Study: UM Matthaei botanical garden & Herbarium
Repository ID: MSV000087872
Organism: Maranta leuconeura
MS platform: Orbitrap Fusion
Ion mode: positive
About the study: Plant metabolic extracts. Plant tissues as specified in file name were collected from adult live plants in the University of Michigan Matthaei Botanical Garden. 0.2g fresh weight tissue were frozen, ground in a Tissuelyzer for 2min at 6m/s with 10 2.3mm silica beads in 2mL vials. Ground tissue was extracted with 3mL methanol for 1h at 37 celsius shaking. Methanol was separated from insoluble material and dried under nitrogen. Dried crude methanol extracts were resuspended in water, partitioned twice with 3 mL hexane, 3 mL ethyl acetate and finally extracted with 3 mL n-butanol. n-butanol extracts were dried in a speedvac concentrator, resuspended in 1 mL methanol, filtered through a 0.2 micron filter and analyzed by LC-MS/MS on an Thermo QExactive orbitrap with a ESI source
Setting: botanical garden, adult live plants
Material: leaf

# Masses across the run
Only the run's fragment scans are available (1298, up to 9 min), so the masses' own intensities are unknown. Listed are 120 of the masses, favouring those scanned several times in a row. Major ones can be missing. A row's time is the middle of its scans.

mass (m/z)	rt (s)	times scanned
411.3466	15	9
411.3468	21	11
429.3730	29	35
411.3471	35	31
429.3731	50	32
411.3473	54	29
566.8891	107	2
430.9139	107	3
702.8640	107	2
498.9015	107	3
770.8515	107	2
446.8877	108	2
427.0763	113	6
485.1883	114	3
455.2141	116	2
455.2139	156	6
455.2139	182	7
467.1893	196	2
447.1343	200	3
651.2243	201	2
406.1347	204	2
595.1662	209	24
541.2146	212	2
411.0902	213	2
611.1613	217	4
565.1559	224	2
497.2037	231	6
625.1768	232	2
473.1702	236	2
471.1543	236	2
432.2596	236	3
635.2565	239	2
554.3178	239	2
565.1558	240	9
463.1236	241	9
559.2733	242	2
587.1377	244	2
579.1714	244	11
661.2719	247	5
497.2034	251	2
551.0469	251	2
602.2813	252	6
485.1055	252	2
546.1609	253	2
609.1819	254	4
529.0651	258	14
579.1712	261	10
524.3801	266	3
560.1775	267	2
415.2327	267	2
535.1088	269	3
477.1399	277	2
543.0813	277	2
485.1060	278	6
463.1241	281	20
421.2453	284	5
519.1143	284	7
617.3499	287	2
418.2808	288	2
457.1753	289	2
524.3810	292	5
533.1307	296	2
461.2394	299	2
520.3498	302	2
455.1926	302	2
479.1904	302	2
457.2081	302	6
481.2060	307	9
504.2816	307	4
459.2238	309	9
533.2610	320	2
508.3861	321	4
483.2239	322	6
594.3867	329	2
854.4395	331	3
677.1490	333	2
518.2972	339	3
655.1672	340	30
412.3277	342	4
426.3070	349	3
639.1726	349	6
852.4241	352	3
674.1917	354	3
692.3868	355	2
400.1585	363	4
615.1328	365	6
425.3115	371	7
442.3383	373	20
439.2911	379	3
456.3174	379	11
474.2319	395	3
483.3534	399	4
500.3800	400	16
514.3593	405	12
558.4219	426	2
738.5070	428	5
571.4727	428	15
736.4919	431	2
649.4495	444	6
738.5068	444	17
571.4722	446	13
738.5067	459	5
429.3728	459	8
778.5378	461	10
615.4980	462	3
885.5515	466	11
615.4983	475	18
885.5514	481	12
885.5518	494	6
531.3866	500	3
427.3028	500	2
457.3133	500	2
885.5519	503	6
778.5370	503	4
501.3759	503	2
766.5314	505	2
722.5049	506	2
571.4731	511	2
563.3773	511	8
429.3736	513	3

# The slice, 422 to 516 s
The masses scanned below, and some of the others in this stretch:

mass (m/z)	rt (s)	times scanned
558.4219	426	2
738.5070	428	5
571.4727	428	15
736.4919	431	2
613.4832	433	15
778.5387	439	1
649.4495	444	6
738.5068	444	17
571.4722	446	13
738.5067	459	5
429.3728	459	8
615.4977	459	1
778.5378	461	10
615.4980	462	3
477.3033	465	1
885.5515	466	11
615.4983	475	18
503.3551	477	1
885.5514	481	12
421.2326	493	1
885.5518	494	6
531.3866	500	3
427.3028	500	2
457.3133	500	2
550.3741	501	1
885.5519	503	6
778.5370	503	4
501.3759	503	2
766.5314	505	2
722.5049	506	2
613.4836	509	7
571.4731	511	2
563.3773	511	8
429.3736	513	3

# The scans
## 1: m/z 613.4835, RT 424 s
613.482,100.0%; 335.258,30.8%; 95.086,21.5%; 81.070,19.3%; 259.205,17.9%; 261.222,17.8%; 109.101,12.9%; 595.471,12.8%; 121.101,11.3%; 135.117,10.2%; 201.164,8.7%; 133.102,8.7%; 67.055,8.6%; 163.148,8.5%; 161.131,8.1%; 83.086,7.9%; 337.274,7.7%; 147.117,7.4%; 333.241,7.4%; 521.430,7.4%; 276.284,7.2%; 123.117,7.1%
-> Ion C39H65O5+, likely [M+H]+ of C39H64O5; structure open. Likely class: Glycerolipids.
Peak assignments: 613.482: precursor; 595.471: C39H63O4+ (H2O lost); 337.274: C21H37O3+; 335.258: C21H35O3+; 333.241: C21H33O3+; 261.222: C18H29O+; 259.205: C18H27O+; 201.164: C15H21+; 163.148: C12H19+; 147.117: C11H15+; 135.117: C10H15+; 133.102: C10H13+; 123.117: C9H15+; 121.101: C9H13+; 109.101: C8H13+; 95.086: C7H11+; 83.086: C6H11+; 81.070: C6H9+; 67.055: C5H7+

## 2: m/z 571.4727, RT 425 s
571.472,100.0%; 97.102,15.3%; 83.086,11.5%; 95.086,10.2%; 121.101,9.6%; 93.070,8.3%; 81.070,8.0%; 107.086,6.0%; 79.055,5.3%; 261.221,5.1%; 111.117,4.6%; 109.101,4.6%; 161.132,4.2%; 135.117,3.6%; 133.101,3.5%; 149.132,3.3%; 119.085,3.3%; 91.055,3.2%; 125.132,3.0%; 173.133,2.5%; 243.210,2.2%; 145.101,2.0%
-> Ion formula C37H63O4+; adduct and structure open. Likely class: Glycerolipids.
Peak assignments: 571.472: precursor; 261.221: C18H29O+; 243.210: C18H27+; 173.133: C13H17+; 161.132: C12H17+; 149.132: C11H17+; 145.101: C11H13+; 135.117: C10H15+; 133.101: C10H13+; 125.132: C9H17+; 121.101: C9H13+; 119.085: C9H11+; 111.117: C8H15+; 109.101: C8H13+; 107.086: C8H11+; 97.102: C7H13+; 95.086: C7H11+; 93.070: C7H9+; 91.055: C7H7+; 83.086: C6H11+; 81.070: C6H9+; 79.055: C6H7+

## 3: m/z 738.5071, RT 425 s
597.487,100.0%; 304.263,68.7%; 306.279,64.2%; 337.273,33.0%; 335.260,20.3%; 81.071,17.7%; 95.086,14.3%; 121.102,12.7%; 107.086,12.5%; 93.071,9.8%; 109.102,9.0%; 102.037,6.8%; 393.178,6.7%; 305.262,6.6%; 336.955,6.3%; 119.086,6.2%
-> Level 3: PE 36:5 | C41H72NO8P | [M+H]+.
Peak assignments: 337.273: C21H37O3+; 335.260: C21H35O3+; 306.279: C20H36NO+; 304.263: C20H34NO+; 121.102: C9H13+; 119.086: C9H11+; 109.102: C8H13+; 107.086: C8H11+; 95.086: C7H11+; 93.071: C7H9+; 81.071: C6H9+

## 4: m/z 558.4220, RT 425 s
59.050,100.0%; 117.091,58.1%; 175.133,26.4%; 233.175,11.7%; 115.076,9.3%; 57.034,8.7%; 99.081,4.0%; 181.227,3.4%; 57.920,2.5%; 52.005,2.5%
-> PPG (9), CC(O)COC(C)COC(C)COC(C)COC(C)COC(C)COC(C)COC(C)COC(C)CO; C27H56O10, [M+NH4]+. No standard was run. Likely class: Organooxygen compounds.
Peak assignments: 233.175: C12H25O4+; 175.133: C9H19O3+; 117.091: C6H13O2+; 115.076: C6H11O2+; 99.081: C6H11O+; 59.050: C3H7O+; 57.034: C3H5O+
Candidates for C27H56O10 [M+NH4]+, with the chance of each: PPG (9), CC(O)COC(C)COC(C)COC(C)COC(C)COC(C)COC(C)COC(C)COC(C)CO 0.97; something else 0.03

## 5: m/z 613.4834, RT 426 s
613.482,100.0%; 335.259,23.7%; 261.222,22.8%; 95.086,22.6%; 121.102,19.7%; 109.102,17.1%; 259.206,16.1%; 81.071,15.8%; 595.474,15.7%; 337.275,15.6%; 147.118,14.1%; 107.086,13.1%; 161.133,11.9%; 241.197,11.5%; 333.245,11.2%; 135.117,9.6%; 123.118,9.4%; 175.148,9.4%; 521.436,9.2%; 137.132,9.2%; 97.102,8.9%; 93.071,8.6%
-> Ion C39H65O5+, likely [M+H]+ of C39H64O5; structure open. Likely class: Glycerolipids.
Peak assignments: 613.482: precursor; 595.474: C39H63O4+ (H2O lost); 521.436: C36H57O2+ (C3H8O3 lost); 337.275: C21H37O3+; 335.259: C21H35O3+; 261.222: C18H29O+; 259.206: C18H27O+; 175.148: C13H19+; 161.133: C12H17+; 147.118: C11H15+; 137.132: C10H17+; 135.117: C10H15+; 123.118: C9H15+; 121.102: C9H13+; 109.102: C8H13+; 107.086: C8H11+; 97.102: C7H13+; 95.086: C7H11+; 93.071: C7H9+; 81.071: C6H9+

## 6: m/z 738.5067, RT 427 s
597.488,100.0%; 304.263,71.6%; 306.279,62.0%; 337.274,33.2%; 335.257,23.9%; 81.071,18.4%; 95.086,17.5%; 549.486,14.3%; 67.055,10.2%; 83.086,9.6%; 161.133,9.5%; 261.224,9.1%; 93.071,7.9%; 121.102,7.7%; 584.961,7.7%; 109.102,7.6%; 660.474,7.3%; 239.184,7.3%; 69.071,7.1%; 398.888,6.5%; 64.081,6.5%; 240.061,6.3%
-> Lipid: PE 36:5 (C41H72NO8P, [M+H]+).
Peak assignments: 660.474: C39H67NO5P+ (C2H6O3 lost); 597.488: C39H65O4+; 549.486: C35H65O4+; 337.274: C21H37O3+; 335.257: C21H35O3+; 306.279: C20H36NO+; 304.263: C20H34NO+; 161.133: C12H17+; 121.102: C9H13+; 109.102: C8H13+; 95.086: C7H11+; 93.071: C7H9+; 83.086: C6H11+; 81.071: C6H9+; 69.071: C5H9+; 67.055: C5H7+

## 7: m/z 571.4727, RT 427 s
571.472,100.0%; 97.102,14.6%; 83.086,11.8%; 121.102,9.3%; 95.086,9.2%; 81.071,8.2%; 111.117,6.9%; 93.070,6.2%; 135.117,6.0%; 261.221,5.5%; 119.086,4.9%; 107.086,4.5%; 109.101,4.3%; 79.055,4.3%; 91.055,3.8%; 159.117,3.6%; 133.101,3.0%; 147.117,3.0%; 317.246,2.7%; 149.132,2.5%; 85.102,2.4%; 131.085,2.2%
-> Ion formula C37H63O4+; adduct and structure open. Likely class: Glycerolipids.
Peak assignments: 571.472: precursor; 317.246: C21H33O2+; 261.221: C18H29O+; 159.117: C12H15+; 149.132: C11H17+; 147.117: C11H15+; 135.117: C10H15+; 133.101: C10H13+; 131.085: C10H11+; 121.102: C9H13+; 119.086: C9H11+; 111.117: C8H15+; 109.101: C8H13+; 107.086: C8H11+; 97.102: C7H13+; 95.086: C7H11+; 93.070: C7H9+; 91.055: C7H7+; 85.102: C6H13+; 83.086: C6H11+; 81.071: C6H9+; 79.055: C6H7+

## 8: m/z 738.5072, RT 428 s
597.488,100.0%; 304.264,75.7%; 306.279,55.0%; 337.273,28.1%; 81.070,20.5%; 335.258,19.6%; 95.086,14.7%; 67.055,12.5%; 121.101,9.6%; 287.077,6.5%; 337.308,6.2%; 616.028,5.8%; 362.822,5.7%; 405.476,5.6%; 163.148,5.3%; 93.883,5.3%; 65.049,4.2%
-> [M+H]+ of PE 36:5, C41H72NO8P (rule-based lipid annotation). Only the total of carbons and double bonds is known.
Peak assignments: 597.488: C39H65O4+; 337.273: C21H37O3+; 335.258: C21H35O3+; 306.279: C20H36NO+; 304.264: C20H34NO+; 163.148: C12H19+; 121.101: C9H13+; 95.086: C7H11+; 81.070: C6H9+; 67.055: C5H7+

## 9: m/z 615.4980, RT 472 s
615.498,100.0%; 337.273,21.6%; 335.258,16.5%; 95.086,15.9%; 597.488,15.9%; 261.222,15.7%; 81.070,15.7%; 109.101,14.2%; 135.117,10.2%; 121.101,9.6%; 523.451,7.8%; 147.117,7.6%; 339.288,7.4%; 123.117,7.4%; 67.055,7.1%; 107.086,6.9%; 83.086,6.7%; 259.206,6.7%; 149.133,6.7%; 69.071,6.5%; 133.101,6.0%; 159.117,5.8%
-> Ion formula C39H67O5+; adduct and structure open. Likely class: Glycerolipids.
Peak assignments: 615.498: precursor; 597.488: C39H65O4+ (H2O lost); 523.451: C36H59O2+ (C3H8O3 lost); 339.288: C21H39O3+; 337.273: C21H37O3+; 335.258: C21H35O3+; 261.222: C18H29O+; 259.206: C18H27O+; 159.117: C12H15+; 149.133: C11H17+; 147.117: C11H15+; 135.117: C10H15+; 133.101: C10H13+; 123.117: C9H15+; 121.101: C9H13+; 109.101: C8H13+; 107.086: C8H11+; 95.086: C7H11+; 83.086: C6H11+; 81.070: C6H9+; 69.071: C5H9+; 67.055: C5H7+

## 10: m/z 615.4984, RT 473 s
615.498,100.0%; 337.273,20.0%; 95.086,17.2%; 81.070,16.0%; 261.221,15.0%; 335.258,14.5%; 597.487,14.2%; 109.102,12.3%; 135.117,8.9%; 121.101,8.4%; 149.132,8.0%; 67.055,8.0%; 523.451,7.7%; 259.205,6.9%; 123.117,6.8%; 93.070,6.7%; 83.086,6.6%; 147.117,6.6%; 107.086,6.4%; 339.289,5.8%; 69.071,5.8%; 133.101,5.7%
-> Ion formula C39H67O5+; adduct and structure open. Likely class: Glycerolipids.
Peak assignments: 615.498: precursor; 597.487: C39H65O4+ (H2O lost); 523.451: C36H59O2+ (C3H8O3 lost); 339.289: C21H39O3+; 337.273: C21H37O3+; 335.258: C21H35O3+; 261.221: C18H29O+; 259.205: C18H27O+; 149.132: C11H17+; 147.117: C11H15+; 135.117: C10H15+; 133.101: C10H13+; 123.117: C9H15+; 121.101: C9H13+; 109.102: C8H13+; 107.086: C8H11+; 95.086: C7H11+; 93.070: C7H9+; 83.086: C6H11+; 81.070: C6H9+; 69.071: C5H9+; 67.055: C5H7+

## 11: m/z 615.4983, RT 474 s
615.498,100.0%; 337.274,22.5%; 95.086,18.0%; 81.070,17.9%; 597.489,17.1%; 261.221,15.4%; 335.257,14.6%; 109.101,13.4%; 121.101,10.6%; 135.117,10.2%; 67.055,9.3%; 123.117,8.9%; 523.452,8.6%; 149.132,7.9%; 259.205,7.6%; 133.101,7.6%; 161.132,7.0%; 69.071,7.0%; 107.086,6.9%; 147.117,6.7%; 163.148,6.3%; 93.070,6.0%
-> Ion formula C39H67O5+; adduct and structure open. Likely class: Glycerolipids.
Peak assignments: 615.498: precursor; 597.489: C39H65O4+ (H2O lost); 523.452: C36H59O2+ (C3H8O3 lost); 337.274: C21H37O3+; 335.257: C21H35O3+; 261.221: C18H29O+; 259.205: C18H27O+; 163.148: C12H19+; 161.132: C12H17+; 149.132: C11H17+; 147.117: C11H15+; 135.117: C10H15+; 133.101: C10H13+; 123.117: C9H15+; 121.101: C9H13+; 109.101: C8H13+; 107.086: C8H11+; 95.086: C7H11+; 93.070: C7H9+; 81.070: C6H9+; 69.071: C5H9+; 67.055: C5H7+

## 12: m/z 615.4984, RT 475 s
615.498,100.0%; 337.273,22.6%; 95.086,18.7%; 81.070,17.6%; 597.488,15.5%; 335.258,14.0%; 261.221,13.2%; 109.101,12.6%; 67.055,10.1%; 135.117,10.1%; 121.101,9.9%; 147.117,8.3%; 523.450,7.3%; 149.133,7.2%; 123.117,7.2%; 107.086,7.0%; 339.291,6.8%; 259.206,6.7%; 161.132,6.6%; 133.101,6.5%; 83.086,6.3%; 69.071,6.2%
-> Ion formula C39H67O5+; adduct and structure open. Likely class: Glycerolipids.
Peak assignments: 615.498: precursor; 597.488: C39H65O4+ (H2O lost); 523.450: C36H59O2+ (C3H8O3 lost); 339.291: C21H39O3+; 337.273: C21H37O3+; 335.258: C21H35O3+; 261.221: C18H29O+; 259.206: C18H27O+; 161.132: C12H17+; 149.133: C11H17+; 147.117: C11H15+; 135.117: C10H15+; 133.101: C10H13+; 123.117: C9H15+; 121.101: C9H13+; 109.101: C8H13+; 107.086: C8H11+; 95.086: C7H11+; 83.086: C6H11+; 81.070: C6H9+; 69.071: C5H9+; 67.055: C5H7+

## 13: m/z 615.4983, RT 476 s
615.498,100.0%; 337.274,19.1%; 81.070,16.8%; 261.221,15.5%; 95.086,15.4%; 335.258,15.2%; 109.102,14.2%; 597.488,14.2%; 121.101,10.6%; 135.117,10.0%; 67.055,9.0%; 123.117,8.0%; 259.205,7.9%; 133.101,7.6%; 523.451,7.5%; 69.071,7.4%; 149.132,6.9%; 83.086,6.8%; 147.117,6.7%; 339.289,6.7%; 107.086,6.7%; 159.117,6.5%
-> Ion formula C39H67O5+; adduct and structure open. Likely class: Glycerolipids.
Peak assignments: 615.498: precursor; 597.488: C39H65O4+ (H2O lost); 523.451: C36H59O2+ (C3H8O3 lost); 339.289: C21H39O3+; 337.274: C21H37O3+; 335.258: C21H35O3+; 261.221: C18H29O+; 259.205: C18H27O+; 159.117: C12H15+; 149.132: C11H17+; 147.117: C11H15+; 135.117: C10H15+; 133.101: C10H13+; 123.117: C9H15+; 121.101: C9H13+; 109.102: C8H13+; 107.086: C8H11+; 95.086: C7H11+; 83.086: C6H11+; 81.070: C6H9+; 69.071: C5H9+; 67.055: C5H7+

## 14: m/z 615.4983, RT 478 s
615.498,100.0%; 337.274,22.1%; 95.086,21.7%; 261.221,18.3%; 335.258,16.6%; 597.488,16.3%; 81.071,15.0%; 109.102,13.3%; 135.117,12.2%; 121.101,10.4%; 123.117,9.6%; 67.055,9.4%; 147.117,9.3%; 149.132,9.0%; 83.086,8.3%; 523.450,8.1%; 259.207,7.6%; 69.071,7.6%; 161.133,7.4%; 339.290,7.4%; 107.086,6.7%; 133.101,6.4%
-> Ion formula C39H67O5+; adduct and structure open. Likely class: Glycerolipids.
Peak assignments: 615.498: precursor; 597.488: C39H65O4+ (H2O lost); 523.450: C36H59O2+ (C3H8O3 lost); 339.290: C21H39O3+; 337.274: C21H37O3+; 335.258: C21H35O3+; 261.221: C18H29O+; 259.207: C18H27O+; 161.133: C12H17+; 149.132: C11H17+; 147.117: C11H15+; 135.117: C10H15+; 133.101: C10H13+; 123.117: C9H15+; 121.101: C9H13+; 109.102: C8H13+; 107.086: C8H11+; 95.086: C7H11+; 83.086: C6H11+; 81.071: C6H9+; 69.071: C5H9+; 67.055: C5H7+

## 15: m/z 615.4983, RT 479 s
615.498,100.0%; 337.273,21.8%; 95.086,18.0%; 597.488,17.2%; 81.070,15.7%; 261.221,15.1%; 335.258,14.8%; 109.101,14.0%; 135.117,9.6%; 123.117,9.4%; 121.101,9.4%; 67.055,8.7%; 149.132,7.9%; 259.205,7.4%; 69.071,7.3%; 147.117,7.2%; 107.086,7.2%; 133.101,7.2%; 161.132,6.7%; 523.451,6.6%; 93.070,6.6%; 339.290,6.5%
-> Ion formula C39H67O5+; adduct and structure open. Likely class: Glycerolipids.
Peak assignments: 615.498: precursor; 597.488: C39H65O4+ (H2O lost); 523.451: C36H59O2+ (C3H8O3 lost); 339.290: C21H39O3+; 337.273: C21H37O3+; 335.258: C21H35O3+; 261.221: C18H29O+; 259.205: C18H27O+; 161.132: C12H17+; 149.132: C11H17+; 147.117: C11H15+; 135.117: C10H15+; 133.101: C10H13+; 123.117: C9H15+; 121.101: C9H13+; 109.101: C8H13+; 107.086: C8H11+; 95.086: C7H11+; 93.070: C7H9+; 81.070: C6H9+; 69.071: C5H9+; 67.055: C5H7+

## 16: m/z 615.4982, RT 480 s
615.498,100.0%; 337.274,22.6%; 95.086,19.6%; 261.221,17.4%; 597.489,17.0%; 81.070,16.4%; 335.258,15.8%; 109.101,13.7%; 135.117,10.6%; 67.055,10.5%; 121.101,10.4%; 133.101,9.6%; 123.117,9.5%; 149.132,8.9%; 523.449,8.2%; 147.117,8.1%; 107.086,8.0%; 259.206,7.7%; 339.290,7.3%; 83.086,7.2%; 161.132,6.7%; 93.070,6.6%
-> Ion formula C39H67O5+; adduct and structure open. Likely class: Glycerolipids.
Peak assignments: 615.498: precursor; 597.489: C39H65O4+ (H2O lost); 523.449: C36H59O2+ (C3H8O3 lost); 339.290: C21H39O3+; 337.274: C21H37O3+; 335.258: C21H35O3+; 261.221: C18H29O+; 259.206: C18H27O+; 161.132: C12H17+; 149.132: C11H17+; 147.117: C11H15+; 135.117: C10H15+; 133.101: C10H13+; 123.117: C9H15+; 121.101: C9H13+; 109.101: C8H13+; 107.086: C8H11+; 95.086: C7H11+; 93.070: C7H9+; 83.086: C6H11+; 81.070: C6H9+; 67.055: C5H7+

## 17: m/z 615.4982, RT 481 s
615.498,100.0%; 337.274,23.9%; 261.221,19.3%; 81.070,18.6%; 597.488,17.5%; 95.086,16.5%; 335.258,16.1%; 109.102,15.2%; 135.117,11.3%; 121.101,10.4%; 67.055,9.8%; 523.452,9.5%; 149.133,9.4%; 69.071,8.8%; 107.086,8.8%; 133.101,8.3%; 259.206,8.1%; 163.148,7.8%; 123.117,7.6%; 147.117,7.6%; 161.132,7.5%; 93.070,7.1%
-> Ion formula C39H67O5+; adduct and structure open. Likely class: Glycerolipids.
Peak assignments: 615.498: precursor; 597.488: C39H65O4+ (H2O lost); 523.452: C36H59O2+ (C3H8O3 lost); 337.274: C21H37O3+; 335.258: C21H35O3+; 261.221: C18H29O+; 259.206: C18H27O+; 163.148: C12H19+; 161.132: C12H17+; 149.133: C11H17+; 147.117: C11H15+; 135.117: C10H15+; 133.101: C10H13+; 123.117: C9H15+; 121.101: C9H13+; 109.102: C8H13+; 107.086: C8H11+; 95.086: C7H11+; 93.070: C7H9+; 81.070: C6H9+; 69.071: C5H9+; 67.055: C5H7+

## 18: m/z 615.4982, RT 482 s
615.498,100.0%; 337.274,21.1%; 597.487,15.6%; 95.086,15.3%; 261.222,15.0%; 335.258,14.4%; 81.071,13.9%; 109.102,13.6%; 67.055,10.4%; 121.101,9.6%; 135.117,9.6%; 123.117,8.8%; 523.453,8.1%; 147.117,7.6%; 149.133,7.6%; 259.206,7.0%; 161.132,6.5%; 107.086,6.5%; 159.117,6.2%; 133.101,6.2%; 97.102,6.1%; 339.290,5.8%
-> Ion formula C39H67O5+; adduct and structure open. Likely class: Glycerolipids.
Peak assignments: 615.498: precursor; 597.487: C39H65O4+ (H2O lost); 523.453: C36H59O2+ (C3H8O3 lost); 339.290: C21H39O3+; 337.274: C21H37O3+; 335.258: C21H35O3+; 261.222: C18H29O+; 259.206: C18H27O+; 161.132: C12H17+; 159.117: C12H15+; 149.133: C11H17+; 147.117: C11H15+; 135.117: C10H15+; 133.101: C10H13+; 123.117: C9H15+; 121.101: C9H13+; 109.102: C8H13+; 107.086: C8H11+; 97.102: C7H13+; 95.086: C7H11+; 81.071: C6H9+; 67.055: C5H7+

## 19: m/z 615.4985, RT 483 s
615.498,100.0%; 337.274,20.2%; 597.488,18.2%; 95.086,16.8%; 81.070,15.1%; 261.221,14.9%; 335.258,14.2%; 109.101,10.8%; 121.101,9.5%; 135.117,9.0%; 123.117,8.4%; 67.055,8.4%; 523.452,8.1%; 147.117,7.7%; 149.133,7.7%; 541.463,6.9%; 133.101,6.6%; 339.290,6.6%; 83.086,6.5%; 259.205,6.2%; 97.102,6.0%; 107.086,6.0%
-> Ion formula C39H67O5+; adduct and structure open. Likely class: Glycerolipids.
Peak assignments: 615.498: precursor; 597.488: C39H65O4+ (H2O lost); 541.463: C36H61O3+ (C3H6O2 lost); 523.452: C36H59O2+ (C3H8O3 lost); 339.290: C21H39O3+; 337.274: C21H37O3+; 335.258: C21H35O3+; 261.221: C18H29O+; 259.205: C18H27O+; 149.133: C11H17+; 147.117: C11H15+; 135.117: C10H15+; 133.101: C10H13+; 123.117: C9H15+; 121.101: C9H13+; 109.101: C8H13+; 107.086: C8H11+; 97.102: C7H13+; 95.086: C7H11+; 83.086: C6H11+; 81.070: C6H9+; 67.055: C5H7+

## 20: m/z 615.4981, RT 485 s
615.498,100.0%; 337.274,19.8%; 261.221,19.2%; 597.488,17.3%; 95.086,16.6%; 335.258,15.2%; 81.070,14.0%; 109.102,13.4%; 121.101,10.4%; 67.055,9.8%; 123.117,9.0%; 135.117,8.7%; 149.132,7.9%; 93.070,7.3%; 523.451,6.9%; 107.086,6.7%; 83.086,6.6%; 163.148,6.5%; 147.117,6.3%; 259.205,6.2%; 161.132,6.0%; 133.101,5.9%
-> Ion formula C39H67O5+; adduct and structure open. Likely class: Glycerolipids.
Peak assignments: 615.498: precursor; 597.488: C39H65O4+ (H2O lost); 523.451: C36H59O2+ (C3H8O3 lost); 337.274: C21H37O3+; 335.258: C21H35O3+; 261.221: C18H29O+; 259.205: C18H27O+; 163.148: C12H19+; 161.132: C12H17+; 149.132: C11H17+; 147.117: C11H15+; 135.117: C10H15+; 133.101: C10H13+; 123.117: C9H15+; 121.101: C9H13+; 109.102: C8H13+; 107.086: C8H11+; 95.086: C7H11+; 93.070: C7H9+; 83.086: C6H11+; 81.070: C6H9+; 67.055: C5H7+

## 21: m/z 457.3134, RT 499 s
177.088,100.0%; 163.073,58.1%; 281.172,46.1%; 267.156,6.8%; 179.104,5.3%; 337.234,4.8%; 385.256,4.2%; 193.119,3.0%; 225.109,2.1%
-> Ranked ion formulas (unconfirmed): C23H46NaO7+ 0.22.

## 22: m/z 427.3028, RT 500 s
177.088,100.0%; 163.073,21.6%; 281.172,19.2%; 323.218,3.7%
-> Ranked ion formulas (unconfirmed): C22H44NaO6+ 0.15.

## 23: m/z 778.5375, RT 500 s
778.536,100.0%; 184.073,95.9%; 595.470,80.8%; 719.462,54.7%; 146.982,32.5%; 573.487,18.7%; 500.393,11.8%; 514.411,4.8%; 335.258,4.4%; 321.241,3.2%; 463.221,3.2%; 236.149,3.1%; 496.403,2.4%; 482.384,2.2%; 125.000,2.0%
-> Ion formula C42H78NNaO8P+; adduct and structure open. Likely class: Glycerophospholipids.
Peak assignments: 778.536: precursor; 719.462: C39H69NaO8P+ (C3H9N lost); 335.258: C21H35O3+; 146.982: C2H5NaO4P+

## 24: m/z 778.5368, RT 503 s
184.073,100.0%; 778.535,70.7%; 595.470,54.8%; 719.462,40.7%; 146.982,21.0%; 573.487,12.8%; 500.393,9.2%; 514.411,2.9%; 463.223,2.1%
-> Ion formula C42H78NNaO8P+; adduct and structure open. Likely class: Glycerophospholipids.
Peak assignments: 778.535: precursor; 719.462: C39H69NaO8P+ (C3H9N lost); 146.982: C2H5NaO4P+

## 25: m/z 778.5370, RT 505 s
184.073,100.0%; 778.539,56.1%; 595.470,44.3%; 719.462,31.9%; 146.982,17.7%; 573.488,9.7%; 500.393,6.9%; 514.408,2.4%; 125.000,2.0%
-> Ion formula C42H78NNaO8P+; adduct and structure open. Likely class: Glycerophospholipids.
Peak assignments: 778.539: precursor; 719.462: C39H69NaO8P+ (C3H9N lost); 146.982: C2H5NaO4P+

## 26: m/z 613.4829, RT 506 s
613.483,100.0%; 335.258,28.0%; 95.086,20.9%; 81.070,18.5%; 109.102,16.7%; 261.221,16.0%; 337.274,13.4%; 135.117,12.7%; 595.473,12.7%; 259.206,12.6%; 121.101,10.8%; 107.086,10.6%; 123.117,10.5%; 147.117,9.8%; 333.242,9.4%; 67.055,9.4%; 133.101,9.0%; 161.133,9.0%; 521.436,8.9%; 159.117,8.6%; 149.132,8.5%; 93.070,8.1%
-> Ion C39H65O5+, likely [M+H]+ of C39H64O5; structure open. Likely class: Glycerolipids.
Peak assignments: 613.483: precursor; 595.473: C39H63O4+ (H2O lost); 521.436: C36H57O2+ (C3H8O3 lost); 337.274: C21H37O3+; 335.258: C21H35O3+; 333.242: C21H33O3+; 261.221: C18H29O+; 259.206: C18H27O+; 161.133: C12H17+; 159.117: C12H15+; 149.132: C11H17+; 147.117: C11H15+; 135.117: C10H15+; 133.101: C10H13+; 123.117: C9H15+; 121.101: C9H13+; 109.102: C8H13+; 107.086: C8H11+; 95.086: C7H11+; 93.070: C7H9+; 81.070: C6H9+; 67.055: C5H7+

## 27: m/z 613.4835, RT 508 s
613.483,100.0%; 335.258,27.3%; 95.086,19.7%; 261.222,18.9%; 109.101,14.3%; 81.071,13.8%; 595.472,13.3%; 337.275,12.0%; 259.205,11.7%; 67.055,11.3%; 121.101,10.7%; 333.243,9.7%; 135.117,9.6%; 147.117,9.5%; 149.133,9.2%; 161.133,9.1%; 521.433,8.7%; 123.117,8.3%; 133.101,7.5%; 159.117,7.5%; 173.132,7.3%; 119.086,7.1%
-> Ion C39H65O5+, likely [M+H]+ of C39H64O5; structure open. Likely class: Glycerolipids.
Peak assignments: 613.483: precursor; 595.472: C39H63O4+ (H2O lost); 337.275: C21H37O3+; 335.258: C21H35O3+; 333.243: C21H33O3+; 261.222: C18H29O+; 259.205: C18H27O+; 173.132: C13H17+; 161.133: C12H17+; 159.117: C12H15+; 149.133: C11H17+; 147.117: C11H15+; 135.117: C10H15+; 133.101: C10H13+; 123.117: C9H15+; 121.101: C9H13+; 119.086: C9H11+; 109.101: C8H13+; 95.086: C7H11+; 81.071: C6H9+; 67.055: C5H7+

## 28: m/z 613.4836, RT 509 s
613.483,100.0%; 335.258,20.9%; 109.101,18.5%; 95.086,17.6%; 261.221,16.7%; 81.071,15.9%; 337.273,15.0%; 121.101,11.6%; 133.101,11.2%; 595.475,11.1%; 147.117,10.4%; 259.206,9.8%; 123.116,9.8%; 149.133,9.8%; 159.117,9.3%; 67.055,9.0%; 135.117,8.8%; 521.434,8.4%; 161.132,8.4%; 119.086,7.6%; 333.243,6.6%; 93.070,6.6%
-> Ion C39H65O5+, likely [M+H]+ of C39H64O5; structure open. Likely class: Glycerolipids.
Peak assignments: 613.483: precursor; 595.475: C39H63O4+ (H2O lost); 521.434: C36H57O2+ (C3H8O3 lost); 337.273: C21H37O3+; 335.258: C21H35O3+; 333.243: C21H33O3+; 261.221: C18H29O+; 259.206: C18H27O+; 161.132: C12H17+; 159.117: C12H15+; 149.133: C11H17+; 147.117: C11H15+; 135.117: C10H15+; 133.101: C10H13+; 123.116: C9H15+; 121.101: C9H13+; 119.086: C9H11+; 109.101: C8H13+; 95.086: C7H11+; 93.070: C7H9+; 81.071: C6H9+; 67.055: C5H7+

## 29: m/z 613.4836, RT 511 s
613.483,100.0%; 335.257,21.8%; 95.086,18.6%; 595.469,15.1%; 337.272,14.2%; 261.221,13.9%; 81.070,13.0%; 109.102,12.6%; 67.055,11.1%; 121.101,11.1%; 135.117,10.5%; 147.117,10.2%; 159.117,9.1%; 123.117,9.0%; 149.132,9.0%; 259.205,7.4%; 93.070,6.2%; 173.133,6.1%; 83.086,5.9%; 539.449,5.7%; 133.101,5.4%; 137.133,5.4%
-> Ion C39H65O5+, likely [M+H]+ of C39H64O5; structure open. Likely class: Glycerolipids.
Peak assignments: 613.483: precursor; 539.449: C36H59O3+ (C3H6O2 lost); 335.257: C21H35O3+; 261.221: C18H29O+; 259.205: C18H27O+; 173.133: C13H17+; 159.117: C12H15+; 149.132: C11H17+; 147.117: C11H15+; 137.133: C10H17+; 135.117: C10H15+; 133.101: C10H13+; 123.117: C9H15+; 121.101: C9H13+; 109.102: C8H13+; 95.086: C7H11+; 93.070: C7H9+; 83.086: C6H11+; 81.070: C6H9+; 67.055: C5H7+

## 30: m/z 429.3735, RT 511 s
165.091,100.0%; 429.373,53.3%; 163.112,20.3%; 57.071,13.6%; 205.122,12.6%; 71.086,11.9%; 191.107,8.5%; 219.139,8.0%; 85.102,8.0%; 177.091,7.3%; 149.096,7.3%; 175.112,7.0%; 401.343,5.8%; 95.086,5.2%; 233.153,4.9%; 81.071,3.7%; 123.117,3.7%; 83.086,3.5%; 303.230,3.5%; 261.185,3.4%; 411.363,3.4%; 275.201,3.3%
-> Ion formula C29H49O2+; adduct and structure open. Likely class: Prenol lipids.
Peak assignments: 429.373: precursor; 401.343: C27H45O2+ (C2H4 lost); 233.153: C15H21O2+; 219.139: C14H19O2+; 205.122: C13H17O2+; 191.107: C12H15O2+; 177.091: C11H13O2+; 175.112: C12H15O+; 165.091: C10H13O2+; 163.112: C11H15O+; 149.096: C10H13O+; 95.086: C7H11+; 85.102: C6H13+; 71.086: C5H11+; 57.071: C4H9+

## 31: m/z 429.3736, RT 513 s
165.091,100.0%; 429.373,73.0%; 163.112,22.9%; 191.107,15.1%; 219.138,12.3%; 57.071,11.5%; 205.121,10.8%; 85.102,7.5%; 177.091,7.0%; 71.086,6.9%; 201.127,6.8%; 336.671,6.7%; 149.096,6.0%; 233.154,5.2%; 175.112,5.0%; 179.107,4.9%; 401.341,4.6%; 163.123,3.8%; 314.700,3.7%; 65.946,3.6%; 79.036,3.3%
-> Ion formula C29H49O2+; adduct and structure open. Likely class: Prenol lipids.
Peak assignments: 429.373: precursor; 401.341: C27H45O2+ (C2H4 lost); 233.154: C15H21O2+; 219.138: C14H19O2+; 201.127: C14H17O+; 191.107: C12H15O2+; 179.107: C11H15O2+; 177.091: C11H13O2+; 175.112: C12H15O+; 165.091: C10H13O2+; 163.112: C11H15O+; 149.096: C10H13O+; 85.102: C6H13+; 71.086: C5H11+; 57.071: C4H9+
Candidates, with the chance of each: Cc1c(C)c2c(c(C)c1O)C=CC(C)(CCCC(C)CCCC(C)CCCC(C)C)O2 as [M+H]+ 0.12; Tocopherylquinone, CC1=C(C)C(=O)C(CCC(C)(O)CCCC(C)CCCC(C)CCCC(C)C)=C(C)C1=O as [M+H-H2O]+ 0.09; Cc1c(C)c2c(c(C)c1O)CCC(C)(CCCC(C)CCCC(C)CCCC(C)(C)O)O2 as [M+H-H2O]+ 0.04; 13-hydroxy-alpha-tocopherol, Cc1c(C)c2c(c(C)c1O)CCC(C)(CCCC(C)CCCC(C)CCCC(C)CO)O2 as [M+H-H2O]+ 0.03; something else 0.72

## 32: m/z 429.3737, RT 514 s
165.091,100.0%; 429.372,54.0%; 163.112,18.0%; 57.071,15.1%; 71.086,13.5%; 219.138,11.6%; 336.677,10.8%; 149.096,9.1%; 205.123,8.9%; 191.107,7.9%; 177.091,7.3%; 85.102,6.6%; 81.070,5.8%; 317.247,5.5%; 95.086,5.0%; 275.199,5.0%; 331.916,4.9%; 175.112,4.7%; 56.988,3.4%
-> Ion formula C29H49O2+; adduct and structure open. Likely class: Prenol lipids.
Peak assignments: 429.372: precursor; 317.247: C21H33O2+; 219.138: C14H19O2+; 205.123: C13H17O2+; 191.107: C12H15O2+; 177.091: C11H13O2+; 175.112: C12H15O+; 165.091: C10H13O2+; 163.112: C11H15O+; 149.096: C10H13O+; 95.086: C7H11+; 85.102: C6H13+; 81.070: C6H9+; 71.086: C5H11+; 57.071: C4H9+
Candidates, with the chance of each: Cc1c(C)c2c(c(C)c1O)C=CC(C)(CCCC(C)CCCC(C)CCCC(C)C)O2 as [M+H]+ 0.12; Tocopherylquinone, CC1=C(C)C(=O)C(CCC(C)(O)CCCC(C)CCCC(C)CCCC(C)C)=C(C)C1=O as [M+H-H2O]+ 0.09; Cc1c(C)c2c(c(C)c1O)CCC(C)(CCCC(C)CCCC(C)CCCC(C)(C)O)O2 as [M+H-H2O]+ 0.04; 13-hydroxy-alpha-tocopherol, Cc1c(C)c2c(c(C)c1O)CCC(C)(CCCC(C)CCCC(C)CCCC(C)CO)O2 as [M+H-H2O]+ 0.03; something else 0.72

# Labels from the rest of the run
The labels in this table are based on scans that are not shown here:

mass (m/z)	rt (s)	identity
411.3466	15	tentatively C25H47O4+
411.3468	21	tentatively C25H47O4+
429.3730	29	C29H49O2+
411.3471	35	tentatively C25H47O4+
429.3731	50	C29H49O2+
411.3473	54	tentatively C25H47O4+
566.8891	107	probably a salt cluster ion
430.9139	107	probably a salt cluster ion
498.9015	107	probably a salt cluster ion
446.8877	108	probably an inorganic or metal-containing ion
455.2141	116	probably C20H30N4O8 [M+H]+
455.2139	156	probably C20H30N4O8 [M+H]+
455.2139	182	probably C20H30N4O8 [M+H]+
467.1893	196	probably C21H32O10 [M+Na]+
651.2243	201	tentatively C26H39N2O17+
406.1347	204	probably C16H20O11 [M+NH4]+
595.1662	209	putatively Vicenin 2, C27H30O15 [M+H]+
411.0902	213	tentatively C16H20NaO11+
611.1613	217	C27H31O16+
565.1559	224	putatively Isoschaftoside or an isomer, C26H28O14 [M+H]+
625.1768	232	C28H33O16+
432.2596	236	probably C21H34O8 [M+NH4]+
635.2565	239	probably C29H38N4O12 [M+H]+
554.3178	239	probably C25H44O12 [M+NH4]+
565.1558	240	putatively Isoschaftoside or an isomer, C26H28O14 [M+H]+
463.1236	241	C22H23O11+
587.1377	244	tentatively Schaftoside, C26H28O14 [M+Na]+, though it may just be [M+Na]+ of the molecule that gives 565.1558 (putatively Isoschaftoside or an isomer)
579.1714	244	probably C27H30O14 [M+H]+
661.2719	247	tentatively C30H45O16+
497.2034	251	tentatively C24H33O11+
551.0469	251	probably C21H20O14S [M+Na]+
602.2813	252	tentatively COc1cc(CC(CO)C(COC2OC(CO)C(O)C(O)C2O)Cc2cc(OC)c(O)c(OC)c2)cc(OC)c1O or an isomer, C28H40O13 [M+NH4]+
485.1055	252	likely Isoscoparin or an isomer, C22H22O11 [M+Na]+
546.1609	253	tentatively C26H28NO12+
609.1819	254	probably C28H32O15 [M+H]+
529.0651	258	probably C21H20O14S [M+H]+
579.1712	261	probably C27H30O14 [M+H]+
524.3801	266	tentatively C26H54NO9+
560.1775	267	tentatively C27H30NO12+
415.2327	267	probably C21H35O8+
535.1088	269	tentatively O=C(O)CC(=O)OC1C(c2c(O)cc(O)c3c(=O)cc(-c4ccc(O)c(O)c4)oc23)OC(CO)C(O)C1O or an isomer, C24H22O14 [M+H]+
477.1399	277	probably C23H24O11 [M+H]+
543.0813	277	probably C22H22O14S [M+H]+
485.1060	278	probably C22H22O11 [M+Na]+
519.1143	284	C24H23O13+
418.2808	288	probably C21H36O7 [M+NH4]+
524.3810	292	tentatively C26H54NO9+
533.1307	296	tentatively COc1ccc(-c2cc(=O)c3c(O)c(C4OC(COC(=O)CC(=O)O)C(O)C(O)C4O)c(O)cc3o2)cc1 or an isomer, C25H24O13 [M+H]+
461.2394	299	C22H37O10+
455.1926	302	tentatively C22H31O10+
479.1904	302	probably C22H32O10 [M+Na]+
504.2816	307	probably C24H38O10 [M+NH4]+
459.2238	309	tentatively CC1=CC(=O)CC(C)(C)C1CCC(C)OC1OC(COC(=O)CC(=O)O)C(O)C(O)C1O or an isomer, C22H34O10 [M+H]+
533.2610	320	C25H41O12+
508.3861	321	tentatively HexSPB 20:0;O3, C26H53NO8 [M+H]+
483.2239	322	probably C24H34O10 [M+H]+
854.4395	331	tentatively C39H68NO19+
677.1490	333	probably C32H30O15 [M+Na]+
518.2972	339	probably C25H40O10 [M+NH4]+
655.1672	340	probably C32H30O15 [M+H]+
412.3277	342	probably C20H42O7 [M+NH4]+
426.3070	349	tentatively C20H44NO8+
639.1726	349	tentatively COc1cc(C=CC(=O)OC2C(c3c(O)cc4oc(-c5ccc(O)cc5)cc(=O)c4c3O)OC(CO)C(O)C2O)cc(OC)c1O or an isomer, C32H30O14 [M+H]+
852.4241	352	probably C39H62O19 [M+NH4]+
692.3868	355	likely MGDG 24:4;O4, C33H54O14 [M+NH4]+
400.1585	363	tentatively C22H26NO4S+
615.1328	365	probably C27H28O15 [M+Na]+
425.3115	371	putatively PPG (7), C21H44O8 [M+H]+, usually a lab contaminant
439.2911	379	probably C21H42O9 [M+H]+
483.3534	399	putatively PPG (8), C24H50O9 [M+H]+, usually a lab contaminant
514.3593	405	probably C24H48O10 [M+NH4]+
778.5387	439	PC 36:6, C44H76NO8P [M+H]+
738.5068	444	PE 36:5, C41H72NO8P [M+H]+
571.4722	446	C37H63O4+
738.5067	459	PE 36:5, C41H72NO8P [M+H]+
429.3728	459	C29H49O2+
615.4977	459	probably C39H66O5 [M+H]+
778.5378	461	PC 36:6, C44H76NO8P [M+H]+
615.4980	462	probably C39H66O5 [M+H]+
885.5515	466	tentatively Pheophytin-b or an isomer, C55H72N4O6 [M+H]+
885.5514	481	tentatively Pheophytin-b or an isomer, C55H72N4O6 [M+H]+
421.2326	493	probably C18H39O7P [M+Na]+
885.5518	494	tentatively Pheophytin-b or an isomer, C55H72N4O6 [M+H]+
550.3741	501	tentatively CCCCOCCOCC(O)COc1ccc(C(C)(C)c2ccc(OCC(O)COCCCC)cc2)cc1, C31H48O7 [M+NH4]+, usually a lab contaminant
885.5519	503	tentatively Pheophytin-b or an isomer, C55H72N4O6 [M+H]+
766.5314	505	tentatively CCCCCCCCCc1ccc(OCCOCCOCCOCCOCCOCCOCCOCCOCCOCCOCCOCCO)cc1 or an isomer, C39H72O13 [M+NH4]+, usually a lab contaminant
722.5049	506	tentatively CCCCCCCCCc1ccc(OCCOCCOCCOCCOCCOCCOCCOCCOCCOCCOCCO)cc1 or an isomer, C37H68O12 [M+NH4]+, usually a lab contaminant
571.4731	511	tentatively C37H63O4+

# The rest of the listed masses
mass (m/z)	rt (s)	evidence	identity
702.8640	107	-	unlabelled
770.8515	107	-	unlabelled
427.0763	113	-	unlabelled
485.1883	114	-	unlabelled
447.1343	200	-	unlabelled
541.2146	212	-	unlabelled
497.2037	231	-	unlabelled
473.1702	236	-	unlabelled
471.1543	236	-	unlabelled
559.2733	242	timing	probably [M+Na]+ of the molecule that gives 554.3178 (C25H44O12)
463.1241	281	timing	probably [M+H]+ of the molecule that gives 485.1060 (C22H22O11)
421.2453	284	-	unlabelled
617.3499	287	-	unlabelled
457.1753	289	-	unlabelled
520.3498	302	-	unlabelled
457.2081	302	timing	probably [M+H]+ of the molecule that gives 479.1904 (C22H32O10)
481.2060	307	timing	probably [M+Na]+ of the molecule that gives 459.2238 (C22H34O10)
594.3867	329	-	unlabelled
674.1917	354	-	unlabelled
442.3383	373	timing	probably [M+NH4]+ of the molecule that gives 425.3115 (putatively PPG (7)), usually a lab contaminant
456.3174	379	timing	probably [M+NH4]+ of the molecule that gives 439.2911 (C21H42O9)
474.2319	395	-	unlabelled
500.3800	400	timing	probably [M+NH4]+ of the molecule that gives 483.3534 (putatively PPG (8)), usually a lab contaminant
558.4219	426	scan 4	PPG (9), C27H56O10 [M+NH4]+, usually a lab contaminant
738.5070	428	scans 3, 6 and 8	PE 36:5, C41H72NO8P [M+H]+
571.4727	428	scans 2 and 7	C37H63O4+
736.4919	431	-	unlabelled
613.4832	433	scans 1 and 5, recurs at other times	probably C39H64O5 [M+H]+ (perhaps background, or a peak's tail)
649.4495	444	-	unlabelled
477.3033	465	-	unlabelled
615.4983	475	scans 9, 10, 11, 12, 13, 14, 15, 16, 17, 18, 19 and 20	C39H67O5+
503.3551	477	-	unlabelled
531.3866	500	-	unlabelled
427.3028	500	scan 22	unlabelled
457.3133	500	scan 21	unlabelled
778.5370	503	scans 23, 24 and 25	C42H78NNaO8P+
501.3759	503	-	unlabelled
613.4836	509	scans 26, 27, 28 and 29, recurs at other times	probably C39H64O5 [M+H]+ (perhaps background, or a peak's tail)
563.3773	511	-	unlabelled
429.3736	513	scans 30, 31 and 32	C29H49O2+

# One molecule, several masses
- At 239 s, 2 masses probably come from one molecule, C25H44O12: 554.3178 [M+NH4]+ and 559.2733 [M+Na]+.
- At 278 s, 2 masses probably come from one molecule, C22H22O11: 485.1060 [M+Na]+ and 463.1241 [M+H]+.
- At 302 s, 2 masses probably come from one molecule, C22H32O10: 479.1904 [M+Na]+ and 457.2081 [M+H]+.
- At 309 s, 2 masses probably come from one molecule, tentatively CC1=CC(=O)CC(C)(C)C1CCC(C)OC1OC(COC(=O)CC(=O)O)C(O)C(O)C1O or an isomer (C22H34O10): 459.2238 [M+H]+ and 481.2060 [M+Na]+.
- At 371 s, 2 masses probably come from one molecule, putatively PPG (7) (C21H44O8), usually a lab contaminant: 425.3115 [M+H]+ and 442.3383 [M+NH4]+.
- At 379 s, 2 masses probably come from one molecule, C21H42O9: 439.2911 [M+H]+ and 456.3174 [M+NH4]+.
- At 399 s, 2 masses probably come from one molecule, putatively PPG (8) (C24H50O9), usually a lab contaminant: 483.3534 [M+H]+ and 500.3800 [M+NH4]+.